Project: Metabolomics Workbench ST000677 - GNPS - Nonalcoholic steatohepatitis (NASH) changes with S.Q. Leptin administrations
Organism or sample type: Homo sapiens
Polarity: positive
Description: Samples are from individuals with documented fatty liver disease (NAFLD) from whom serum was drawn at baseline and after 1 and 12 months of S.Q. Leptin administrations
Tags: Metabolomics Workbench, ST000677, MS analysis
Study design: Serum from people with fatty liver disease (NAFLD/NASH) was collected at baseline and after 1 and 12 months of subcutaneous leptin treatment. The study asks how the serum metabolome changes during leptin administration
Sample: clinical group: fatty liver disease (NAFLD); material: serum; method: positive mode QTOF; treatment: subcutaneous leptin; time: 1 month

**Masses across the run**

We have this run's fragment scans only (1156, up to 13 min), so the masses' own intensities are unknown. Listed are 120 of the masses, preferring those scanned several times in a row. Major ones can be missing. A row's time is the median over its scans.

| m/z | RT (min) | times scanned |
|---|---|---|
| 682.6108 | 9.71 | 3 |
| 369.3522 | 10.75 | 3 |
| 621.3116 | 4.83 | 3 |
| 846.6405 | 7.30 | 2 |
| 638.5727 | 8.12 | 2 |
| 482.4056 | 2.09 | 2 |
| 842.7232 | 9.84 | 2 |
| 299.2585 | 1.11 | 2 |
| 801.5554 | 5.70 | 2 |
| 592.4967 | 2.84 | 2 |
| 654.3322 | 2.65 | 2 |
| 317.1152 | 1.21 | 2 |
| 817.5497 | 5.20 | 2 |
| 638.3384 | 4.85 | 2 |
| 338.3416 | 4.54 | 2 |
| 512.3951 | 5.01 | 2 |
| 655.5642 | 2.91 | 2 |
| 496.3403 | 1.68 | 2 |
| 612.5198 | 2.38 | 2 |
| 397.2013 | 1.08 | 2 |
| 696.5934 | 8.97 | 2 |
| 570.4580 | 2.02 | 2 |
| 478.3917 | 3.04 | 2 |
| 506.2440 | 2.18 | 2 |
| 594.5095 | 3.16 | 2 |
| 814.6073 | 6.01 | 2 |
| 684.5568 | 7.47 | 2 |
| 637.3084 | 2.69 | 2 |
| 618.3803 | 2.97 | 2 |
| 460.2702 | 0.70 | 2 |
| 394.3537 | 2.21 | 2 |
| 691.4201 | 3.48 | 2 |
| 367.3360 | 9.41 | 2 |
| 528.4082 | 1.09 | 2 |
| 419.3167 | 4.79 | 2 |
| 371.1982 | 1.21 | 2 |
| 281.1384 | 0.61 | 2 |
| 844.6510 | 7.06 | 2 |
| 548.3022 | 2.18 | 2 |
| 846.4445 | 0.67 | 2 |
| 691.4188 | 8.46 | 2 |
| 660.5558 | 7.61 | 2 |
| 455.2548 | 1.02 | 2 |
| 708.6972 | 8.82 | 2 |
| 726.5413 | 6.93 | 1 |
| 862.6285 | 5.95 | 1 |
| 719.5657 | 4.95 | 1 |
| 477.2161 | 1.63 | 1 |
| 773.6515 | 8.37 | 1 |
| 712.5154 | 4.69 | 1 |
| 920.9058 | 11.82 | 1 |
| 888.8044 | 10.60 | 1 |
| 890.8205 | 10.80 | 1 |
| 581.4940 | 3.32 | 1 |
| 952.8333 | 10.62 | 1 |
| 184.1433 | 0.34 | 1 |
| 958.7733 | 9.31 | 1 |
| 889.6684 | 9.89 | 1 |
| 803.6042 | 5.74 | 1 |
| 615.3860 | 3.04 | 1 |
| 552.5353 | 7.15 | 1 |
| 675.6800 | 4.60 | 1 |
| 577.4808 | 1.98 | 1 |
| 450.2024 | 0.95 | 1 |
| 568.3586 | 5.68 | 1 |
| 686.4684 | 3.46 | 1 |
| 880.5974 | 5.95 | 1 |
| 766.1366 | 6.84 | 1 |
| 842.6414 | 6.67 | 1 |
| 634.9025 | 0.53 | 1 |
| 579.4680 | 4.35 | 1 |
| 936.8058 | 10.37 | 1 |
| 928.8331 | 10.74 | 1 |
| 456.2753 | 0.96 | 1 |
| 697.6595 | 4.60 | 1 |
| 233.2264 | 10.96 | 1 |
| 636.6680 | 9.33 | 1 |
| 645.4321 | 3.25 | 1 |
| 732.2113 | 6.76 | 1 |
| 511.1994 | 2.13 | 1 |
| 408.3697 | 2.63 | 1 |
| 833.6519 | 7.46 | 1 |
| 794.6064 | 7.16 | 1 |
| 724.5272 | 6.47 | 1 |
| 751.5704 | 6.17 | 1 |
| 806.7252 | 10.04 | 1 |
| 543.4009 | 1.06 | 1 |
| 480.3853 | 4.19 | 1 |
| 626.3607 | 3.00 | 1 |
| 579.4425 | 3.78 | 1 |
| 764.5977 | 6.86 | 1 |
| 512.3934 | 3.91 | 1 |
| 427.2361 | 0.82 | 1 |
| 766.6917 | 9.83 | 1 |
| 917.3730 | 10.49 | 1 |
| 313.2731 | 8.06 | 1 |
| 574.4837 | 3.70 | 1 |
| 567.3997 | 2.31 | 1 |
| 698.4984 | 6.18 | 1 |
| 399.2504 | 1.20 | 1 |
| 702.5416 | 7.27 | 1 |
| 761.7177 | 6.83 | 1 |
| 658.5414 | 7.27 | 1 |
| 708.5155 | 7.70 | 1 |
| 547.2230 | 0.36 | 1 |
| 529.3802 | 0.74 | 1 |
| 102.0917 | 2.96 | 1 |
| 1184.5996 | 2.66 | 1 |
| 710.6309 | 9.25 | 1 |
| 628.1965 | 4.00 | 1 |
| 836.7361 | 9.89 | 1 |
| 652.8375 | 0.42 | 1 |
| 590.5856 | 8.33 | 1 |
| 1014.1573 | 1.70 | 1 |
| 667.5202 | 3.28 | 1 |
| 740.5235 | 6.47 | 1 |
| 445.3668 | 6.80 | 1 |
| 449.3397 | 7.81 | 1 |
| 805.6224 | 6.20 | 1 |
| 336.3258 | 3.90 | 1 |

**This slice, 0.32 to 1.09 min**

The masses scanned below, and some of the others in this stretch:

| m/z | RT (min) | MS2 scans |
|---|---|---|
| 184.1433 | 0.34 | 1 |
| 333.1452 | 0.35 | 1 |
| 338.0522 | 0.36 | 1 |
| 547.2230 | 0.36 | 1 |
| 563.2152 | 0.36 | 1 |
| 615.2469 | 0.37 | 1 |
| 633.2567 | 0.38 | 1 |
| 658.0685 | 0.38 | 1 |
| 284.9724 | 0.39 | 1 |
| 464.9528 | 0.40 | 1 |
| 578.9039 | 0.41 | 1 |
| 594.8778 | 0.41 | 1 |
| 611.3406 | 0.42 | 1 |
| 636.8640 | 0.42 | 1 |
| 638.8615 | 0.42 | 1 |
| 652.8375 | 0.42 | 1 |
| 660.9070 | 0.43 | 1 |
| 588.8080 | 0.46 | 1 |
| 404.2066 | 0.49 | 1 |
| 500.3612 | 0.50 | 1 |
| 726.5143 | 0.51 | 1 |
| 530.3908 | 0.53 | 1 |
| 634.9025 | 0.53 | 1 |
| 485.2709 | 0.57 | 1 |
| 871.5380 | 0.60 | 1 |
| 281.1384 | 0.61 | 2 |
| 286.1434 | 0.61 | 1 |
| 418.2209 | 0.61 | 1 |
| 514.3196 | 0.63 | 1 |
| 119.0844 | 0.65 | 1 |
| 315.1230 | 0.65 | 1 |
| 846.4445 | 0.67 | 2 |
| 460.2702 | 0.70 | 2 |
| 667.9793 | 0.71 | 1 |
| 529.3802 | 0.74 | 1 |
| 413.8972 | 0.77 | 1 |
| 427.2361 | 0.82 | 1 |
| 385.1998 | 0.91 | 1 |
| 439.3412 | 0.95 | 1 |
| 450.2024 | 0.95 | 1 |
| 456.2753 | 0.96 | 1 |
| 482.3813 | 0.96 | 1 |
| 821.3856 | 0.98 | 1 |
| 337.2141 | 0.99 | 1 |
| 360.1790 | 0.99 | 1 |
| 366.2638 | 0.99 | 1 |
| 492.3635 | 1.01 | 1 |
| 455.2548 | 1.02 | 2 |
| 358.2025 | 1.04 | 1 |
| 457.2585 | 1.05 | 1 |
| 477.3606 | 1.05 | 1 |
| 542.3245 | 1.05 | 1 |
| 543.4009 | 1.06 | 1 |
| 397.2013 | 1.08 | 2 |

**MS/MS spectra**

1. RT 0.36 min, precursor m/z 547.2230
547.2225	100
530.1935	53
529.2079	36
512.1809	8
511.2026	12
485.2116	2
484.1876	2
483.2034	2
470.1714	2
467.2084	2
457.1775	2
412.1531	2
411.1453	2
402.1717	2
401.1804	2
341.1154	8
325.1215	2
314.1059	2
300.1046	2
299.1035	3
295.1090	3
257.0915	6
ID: Precursor loses NH3 to 530.1935, 2 H2O to 511.2026.

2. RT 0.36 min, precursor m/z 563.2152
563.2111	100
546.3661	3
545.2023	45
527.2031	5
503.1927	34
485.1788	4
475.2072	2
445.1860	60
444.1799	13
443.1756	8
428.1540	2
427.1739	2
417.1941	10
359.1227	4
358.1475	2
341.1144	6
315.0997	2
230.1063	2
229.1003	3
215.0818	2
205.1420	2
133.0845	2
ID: Tentative formulas, best first: C26H32FN4O9+, score 0.18; C24H36N4NaO8S+, score 0.09. Precursor loses H2O to 545.2023, C2H4O2 to 503.1927.

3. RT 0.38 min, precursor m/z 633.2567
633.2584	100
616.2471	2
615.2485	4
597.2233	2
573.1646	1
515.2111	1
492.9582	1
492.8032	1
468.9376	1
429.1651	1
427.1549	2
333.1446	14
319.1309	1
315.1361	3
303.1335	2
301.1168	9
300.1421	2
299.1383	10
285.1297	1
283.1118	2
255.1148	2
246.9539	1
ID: Ion C33H37N4O9+, likely [M+H]+ of C33H36N4O9; structure open. Estimated probability 0.90.
Fragment ions:
  285.1297 C9H21N2O8+
  299.1383 C17H19N2O3+
  301.1168 C16H17N2O4+
  303.1335 C16H19N2O4+
  333.1446 C17H21N2O5+
  427.1549 C27H23O5+
  429.1651 C22H25N2O7+
  515.2111 C25H31N4O8+ (C8H6O lost)
  633.2584 C33H37N4O9+ precursor

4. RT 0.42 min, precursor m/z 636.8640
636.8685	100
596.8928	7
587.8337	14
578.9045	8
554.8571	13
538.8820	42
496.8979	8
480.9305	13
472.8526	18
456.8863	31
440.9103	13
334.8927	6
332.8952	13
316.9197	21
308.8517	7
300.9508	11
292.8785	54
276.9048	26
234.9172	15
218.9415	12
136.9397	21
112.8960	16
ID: Reads as inorganic or metal-containing ion. Estimated probability 0.80.

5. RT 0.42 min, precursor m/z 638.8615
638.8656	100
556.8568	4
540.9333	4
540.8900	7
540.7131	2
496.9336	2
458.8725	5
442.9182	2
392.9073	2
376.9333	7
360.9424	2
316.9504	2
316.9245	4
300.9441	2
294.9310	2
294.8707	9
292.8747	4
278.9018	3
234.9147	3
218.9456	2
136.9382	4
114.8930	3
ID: Reads as inorganic or metal-containing ion. Estimated probability 0.80.

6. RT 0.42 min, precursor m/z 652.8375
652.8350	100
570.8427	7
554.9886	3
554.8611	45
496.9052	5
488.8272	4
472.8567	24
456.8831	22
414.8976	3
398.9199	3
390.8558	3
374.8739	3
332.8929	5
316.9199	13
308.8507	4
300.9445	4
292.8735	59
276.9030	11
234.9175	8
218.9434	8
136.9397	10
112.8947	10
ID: Reads as inorganic or metal-containing ion. Estimated probability 0.80.

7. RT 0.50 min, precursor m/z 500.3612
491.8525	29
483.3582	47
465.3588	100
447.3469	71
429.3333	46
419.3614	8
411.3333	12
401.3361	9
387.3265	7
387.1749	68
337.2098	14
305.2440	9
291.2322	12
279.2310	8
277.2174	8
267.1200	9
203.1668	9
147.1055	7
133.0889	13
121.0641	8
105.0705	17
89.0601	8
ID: By mass alone: 105.0705 C8H9+, 89.0601 C4H9O2+.

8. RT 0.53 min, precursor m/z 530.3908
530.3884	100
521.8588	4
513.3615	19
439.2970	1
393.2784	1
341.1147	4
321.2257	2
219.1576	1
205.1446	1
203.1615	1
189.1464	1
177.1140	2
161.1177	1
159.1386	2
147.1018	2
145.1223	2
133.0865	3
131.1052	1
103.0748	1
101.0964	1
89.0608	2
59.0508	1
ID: Precursor loses NH3 to 513.3615. By mass alone: 161.1177 C8H17O3+, 159.1386 C9H19O2+, 147.1018 C7H15O3+, 133.0865 C6H13O3+, 101.0964 C6H13O+.

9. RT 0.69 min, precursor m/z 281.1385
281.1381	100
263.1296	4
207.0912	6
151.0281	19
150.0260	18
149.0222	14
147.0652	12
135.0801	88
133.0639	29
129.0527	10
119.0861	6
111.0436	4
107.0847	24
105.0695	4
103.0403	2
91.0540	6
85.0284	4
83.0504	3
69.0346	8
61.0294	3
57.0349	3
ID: Ion C15H21O5+, likely [M+H]+ of C15H20O5; structure open. Estimated probability 0.75.
Fragment ions:
  85.0284 C4H5O2+ (C11H16O3 lost)
  91.0540 C7H7+ (C8H14O5 lost)
  105.0695 C8H9+ (C7H12O5 lost)
  107.0847 C8H11+ (C7H10O5 lost)
  111.0436 C6H7O2+ (C9H14O3 lost)
  119.0861 C9H11+ (C6H10O5 lost)
  133.0639 C9H9O+ (C6H12O4 lost)
  135.0801 C9H11O+ (C6H10O4 lost)
  147.0652 C6H11O4+ (C9H10O lost)
  281.1381 C15H21O5+ precursor

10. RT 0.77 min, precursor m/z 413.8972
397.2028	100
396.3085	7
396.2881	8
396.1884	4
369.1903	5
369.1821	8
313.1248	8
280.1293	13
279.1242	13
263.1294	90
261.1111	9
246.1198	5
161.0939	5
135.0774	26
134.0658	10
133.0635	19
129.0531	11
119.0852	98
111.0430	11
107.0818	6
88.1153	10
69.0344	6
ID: By mass alone: 119.0852 C9H11+, 69.0344 C4H5O+.

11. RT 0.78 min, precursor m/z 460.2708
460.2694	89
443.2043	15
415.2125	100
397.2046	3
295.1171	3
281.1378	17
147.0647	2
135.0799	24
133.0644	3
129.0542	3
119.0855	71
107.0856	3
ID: Tentative composition C26H38NO6+. Estimated probability 0.59.
Fragment ions:
  119.0855 C9H11+
  135.0799 C9H11O+
  281.1378 C15H21O5+ (C11H17NO lost)
  415.2125 C24H31O6+ (C2H7N lost)
  460.2694 C26H38NO6+ precursor

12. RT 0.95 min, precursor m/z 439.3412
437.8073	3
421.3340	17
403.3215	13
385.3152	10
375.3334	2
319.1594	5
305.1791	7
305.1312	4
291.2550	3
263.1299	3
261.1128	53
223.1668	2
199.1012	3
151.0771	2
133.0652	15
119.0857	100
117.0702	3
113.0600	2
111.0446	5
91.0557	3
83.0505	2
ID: By mass alone: 119.0857 C9H11+, 111.0446 C6H7O2+.

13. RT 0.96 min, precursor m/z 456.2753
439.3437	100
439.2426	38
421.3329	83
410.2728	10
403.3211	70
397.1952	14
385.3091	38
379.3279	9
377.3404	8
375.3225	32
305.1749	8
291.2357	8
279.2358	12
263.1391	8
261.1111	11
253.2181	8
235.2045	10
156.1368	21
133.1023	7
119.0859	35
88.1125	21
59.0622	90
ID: By mass alone: 119.0859 C9H11+, 88.1125 C5H14N+.

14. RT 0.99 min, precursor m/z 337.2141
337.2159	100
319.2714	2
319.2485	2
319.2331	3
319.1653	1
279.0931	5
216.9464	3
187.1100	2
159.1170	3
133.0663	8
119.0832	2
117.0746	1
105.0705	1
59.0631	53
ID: Tentative composition C18H34KO3+. Another ion of the same compound would help confirm this.

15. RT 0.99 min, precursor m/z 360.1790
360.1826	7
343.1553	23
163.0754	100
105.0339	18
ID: [M+NH4]+ of C20H22O5; a weak lead is Di(propylene glycol) dibenzoate, CC(COCC(C)OC(=O)c1ccccc1)OC(=O)c1ccccc1 or something close to it. Estimated probability 0.58.
Fragment ions:
  105.0339 C7H5O+
  163.0754 C10H11O2+ (C10H15NO3 lost)
  343.1553 C20H23O5+ (NH3 lost)
  360.1826 C20H26NO5+ precursor
Possible structures for C20H22O5 [M+NH4]+ (probability):
  Di(propylene glycol) dibenzoate, CC(COCC(C)OC(=O)c1ccccc1)OC(=O)c1ccccc1 (40%)
  3-(3-benzoyloxypropoxy)propyl benzoate, O=C(OCCCOCCCOC(=O)c1ccccc1)c1ccccc1 (8%)
  2-(2-benzoyloxypropoxy)propyl benzoate, CC(COC(=O)c1ccccc1)OCC(C)OC(=O)c1ccccc1 (4%)
  2-(1-benzoyloxypropan-2-yloxy)propyl benzoate, CC(COC(=O)c1ccccc1)OC(C)COC(=O)c1ccccc1 (3%)
  other (45%)

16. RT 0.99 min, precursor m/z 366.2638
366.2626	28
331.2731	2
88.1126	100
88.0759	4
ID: Tentative composition C21H36NO4+. Estimated probability 0.85.
Fragment ions:
  88.1126 C5H14N+
  366.2626 C21H36NO4+ precursor
Possible structures for C21H35NO4 [M+H]+ (probability):
  CCCCCCCCCCCCNC(Cc1ccc(O)c(O)c1)C(=O)O (5%)
  other (95%)

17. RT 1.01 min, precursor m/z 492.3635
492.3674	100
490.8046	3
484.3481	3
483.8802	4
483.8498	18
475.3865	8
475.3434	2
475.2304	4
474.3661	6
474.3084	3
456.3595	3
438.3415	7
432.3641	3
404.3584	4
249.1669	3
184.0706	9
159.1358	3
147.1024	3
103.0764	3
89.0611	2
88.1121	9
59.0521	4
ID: By mass alone: 147.1024 C7H15O3+, 88.1121 C5H14N+.

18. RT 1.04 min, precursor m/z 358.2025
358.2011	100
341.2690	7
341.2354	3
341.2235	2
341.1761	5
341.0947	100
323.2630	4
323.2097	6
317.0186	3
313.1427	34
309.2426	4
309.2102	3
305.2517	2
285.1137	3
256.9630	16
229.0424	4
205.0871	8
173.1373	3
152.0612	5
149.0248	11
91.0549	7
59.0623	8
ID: Precursor loses C2H7N to 313.1427. By mass alone: 91.0549 C7H7+.

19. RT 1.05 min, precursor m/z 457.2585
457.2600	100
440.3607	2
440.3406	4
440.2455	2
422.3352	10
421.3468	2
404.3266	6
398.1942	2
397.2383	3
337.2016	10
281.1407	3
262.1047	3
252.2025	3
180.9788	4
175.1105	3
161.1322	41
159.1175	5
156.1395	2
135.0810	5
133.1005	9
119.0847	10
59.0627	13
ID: By mass alone: 161.1322 C12H17+, 159.1175 C12H15+, 135.0810 C9H11O+, 133.1005 C10H13+, 119.0847 C9H11+.

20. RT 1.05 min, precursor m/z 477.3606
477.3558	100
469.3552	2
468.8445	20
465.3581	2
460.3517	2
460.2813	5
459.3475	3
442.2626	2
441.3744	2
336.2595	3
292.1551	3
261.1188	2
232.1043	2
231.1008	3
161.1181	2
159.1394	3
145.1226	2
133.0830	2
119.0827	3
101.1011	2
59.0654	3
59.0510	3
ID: Precursor loses H2O to 459.3475. By mass alone: 161.1181 C8H17O3+, 145.1226 C8H17O2+.

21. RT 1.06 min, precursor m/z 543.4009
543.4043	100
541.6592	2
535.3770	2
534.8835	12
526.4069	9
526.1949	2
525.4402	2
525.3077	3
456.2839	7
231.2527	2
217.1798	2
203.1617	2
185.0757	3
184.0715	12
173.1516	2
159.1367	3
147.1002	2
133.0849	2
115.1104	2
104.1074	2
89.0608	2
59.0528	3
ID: By mass alone: 104.1074 C5H14NO+. Commonly read as 104.1074 (choline), though other structures fit.

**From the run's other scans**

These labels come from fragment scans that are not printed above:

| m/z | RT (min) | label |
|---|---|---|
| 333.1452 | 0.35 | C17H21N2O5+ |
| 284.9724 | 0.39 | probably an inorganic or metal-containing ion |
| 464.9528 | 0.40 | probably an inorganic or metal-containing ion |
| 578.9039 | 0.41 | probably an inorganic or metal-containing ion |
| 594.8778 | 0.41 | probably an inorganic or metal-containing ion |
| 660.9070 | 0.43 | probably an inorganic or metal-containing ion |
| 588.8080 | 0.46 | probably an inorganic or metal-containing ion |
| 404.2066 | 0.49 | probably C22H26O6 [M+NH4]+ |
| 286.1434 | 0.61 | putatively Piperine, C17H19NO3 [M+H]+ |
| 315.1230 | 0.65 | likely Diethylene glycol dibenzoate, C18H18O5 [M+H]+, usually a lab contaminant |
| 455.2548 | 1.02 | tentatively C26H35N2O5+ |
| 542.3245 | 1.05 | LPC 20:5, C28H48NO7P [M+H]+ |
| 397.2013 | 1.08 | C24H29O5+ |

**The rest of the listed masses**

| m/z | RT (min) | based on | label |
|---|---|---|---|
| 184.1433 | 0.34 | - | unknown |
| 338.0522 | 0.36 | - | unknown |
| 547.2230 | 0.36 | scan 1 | unknown |
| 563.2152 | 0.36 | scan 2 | unknown |
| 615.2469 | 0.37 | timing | probably [M+H-H2O]+ of the molecule that gives 633.2567 (C33H36N4O9) |
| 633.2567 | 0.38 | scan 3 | probably C33H36N4O9 [M+H]+ |
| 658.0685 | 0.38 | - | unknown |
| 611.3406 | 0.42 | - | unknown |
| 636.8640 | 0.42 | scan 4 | probably an inorganic or metal-containing ion |
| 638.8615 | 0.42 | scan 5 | probably an inorganic or metal-containing ion |
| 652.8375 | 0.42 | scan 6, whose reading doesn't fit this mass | unknown |
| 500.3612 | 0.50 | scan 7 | unknown |
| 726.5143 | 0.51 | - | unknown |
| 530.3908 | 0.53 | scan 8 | unknown |
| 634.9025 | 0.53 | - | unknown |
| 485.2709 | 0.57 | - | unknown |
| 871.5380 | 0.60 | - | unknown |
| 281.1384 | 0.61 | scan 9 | probably C15H20O5 [M+H]+ |
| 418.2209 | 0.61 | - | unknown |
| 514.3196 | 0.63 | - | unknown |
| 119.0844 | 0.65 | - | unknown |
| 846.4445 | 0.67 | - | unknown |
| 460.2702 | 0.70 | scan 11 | tentatively C26H38NO6+ |
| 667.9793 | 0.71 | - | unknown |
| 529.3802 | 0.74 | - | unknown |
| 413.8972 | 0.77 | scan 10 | unknown |
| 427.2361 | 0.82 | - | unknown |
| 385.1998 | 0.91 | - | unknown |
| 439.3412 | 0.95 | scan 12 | unknown |
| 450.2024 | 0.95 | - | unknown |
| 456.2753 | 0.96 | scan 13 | unknown |
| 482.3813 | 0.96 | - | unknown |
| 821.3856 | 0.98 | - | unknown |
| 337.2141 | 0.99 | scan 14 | tentatively C18H34KO3+ |
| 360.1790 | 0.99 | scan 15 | tentatively Di(propylene glycol) dibenzoate or an isomer, C20H22O5 [M+NH4]+, usually a lab contaminant |
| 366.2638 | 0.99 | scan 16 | tentatively C21H36NO4+ |
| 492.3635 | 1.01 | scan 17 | unknown |
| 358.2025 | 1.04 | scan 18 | unknown |
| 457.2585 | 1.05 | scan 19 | unknown |
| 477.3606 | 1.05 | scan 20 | unknown |
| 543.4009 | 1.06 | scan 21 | unknown |

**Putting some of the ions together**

- At 0.38 min, 2 masses probably come from one molecule, C33H36N4O9: 633.2567 [M+H]+ and 615.2469 [M+H-H2O]+.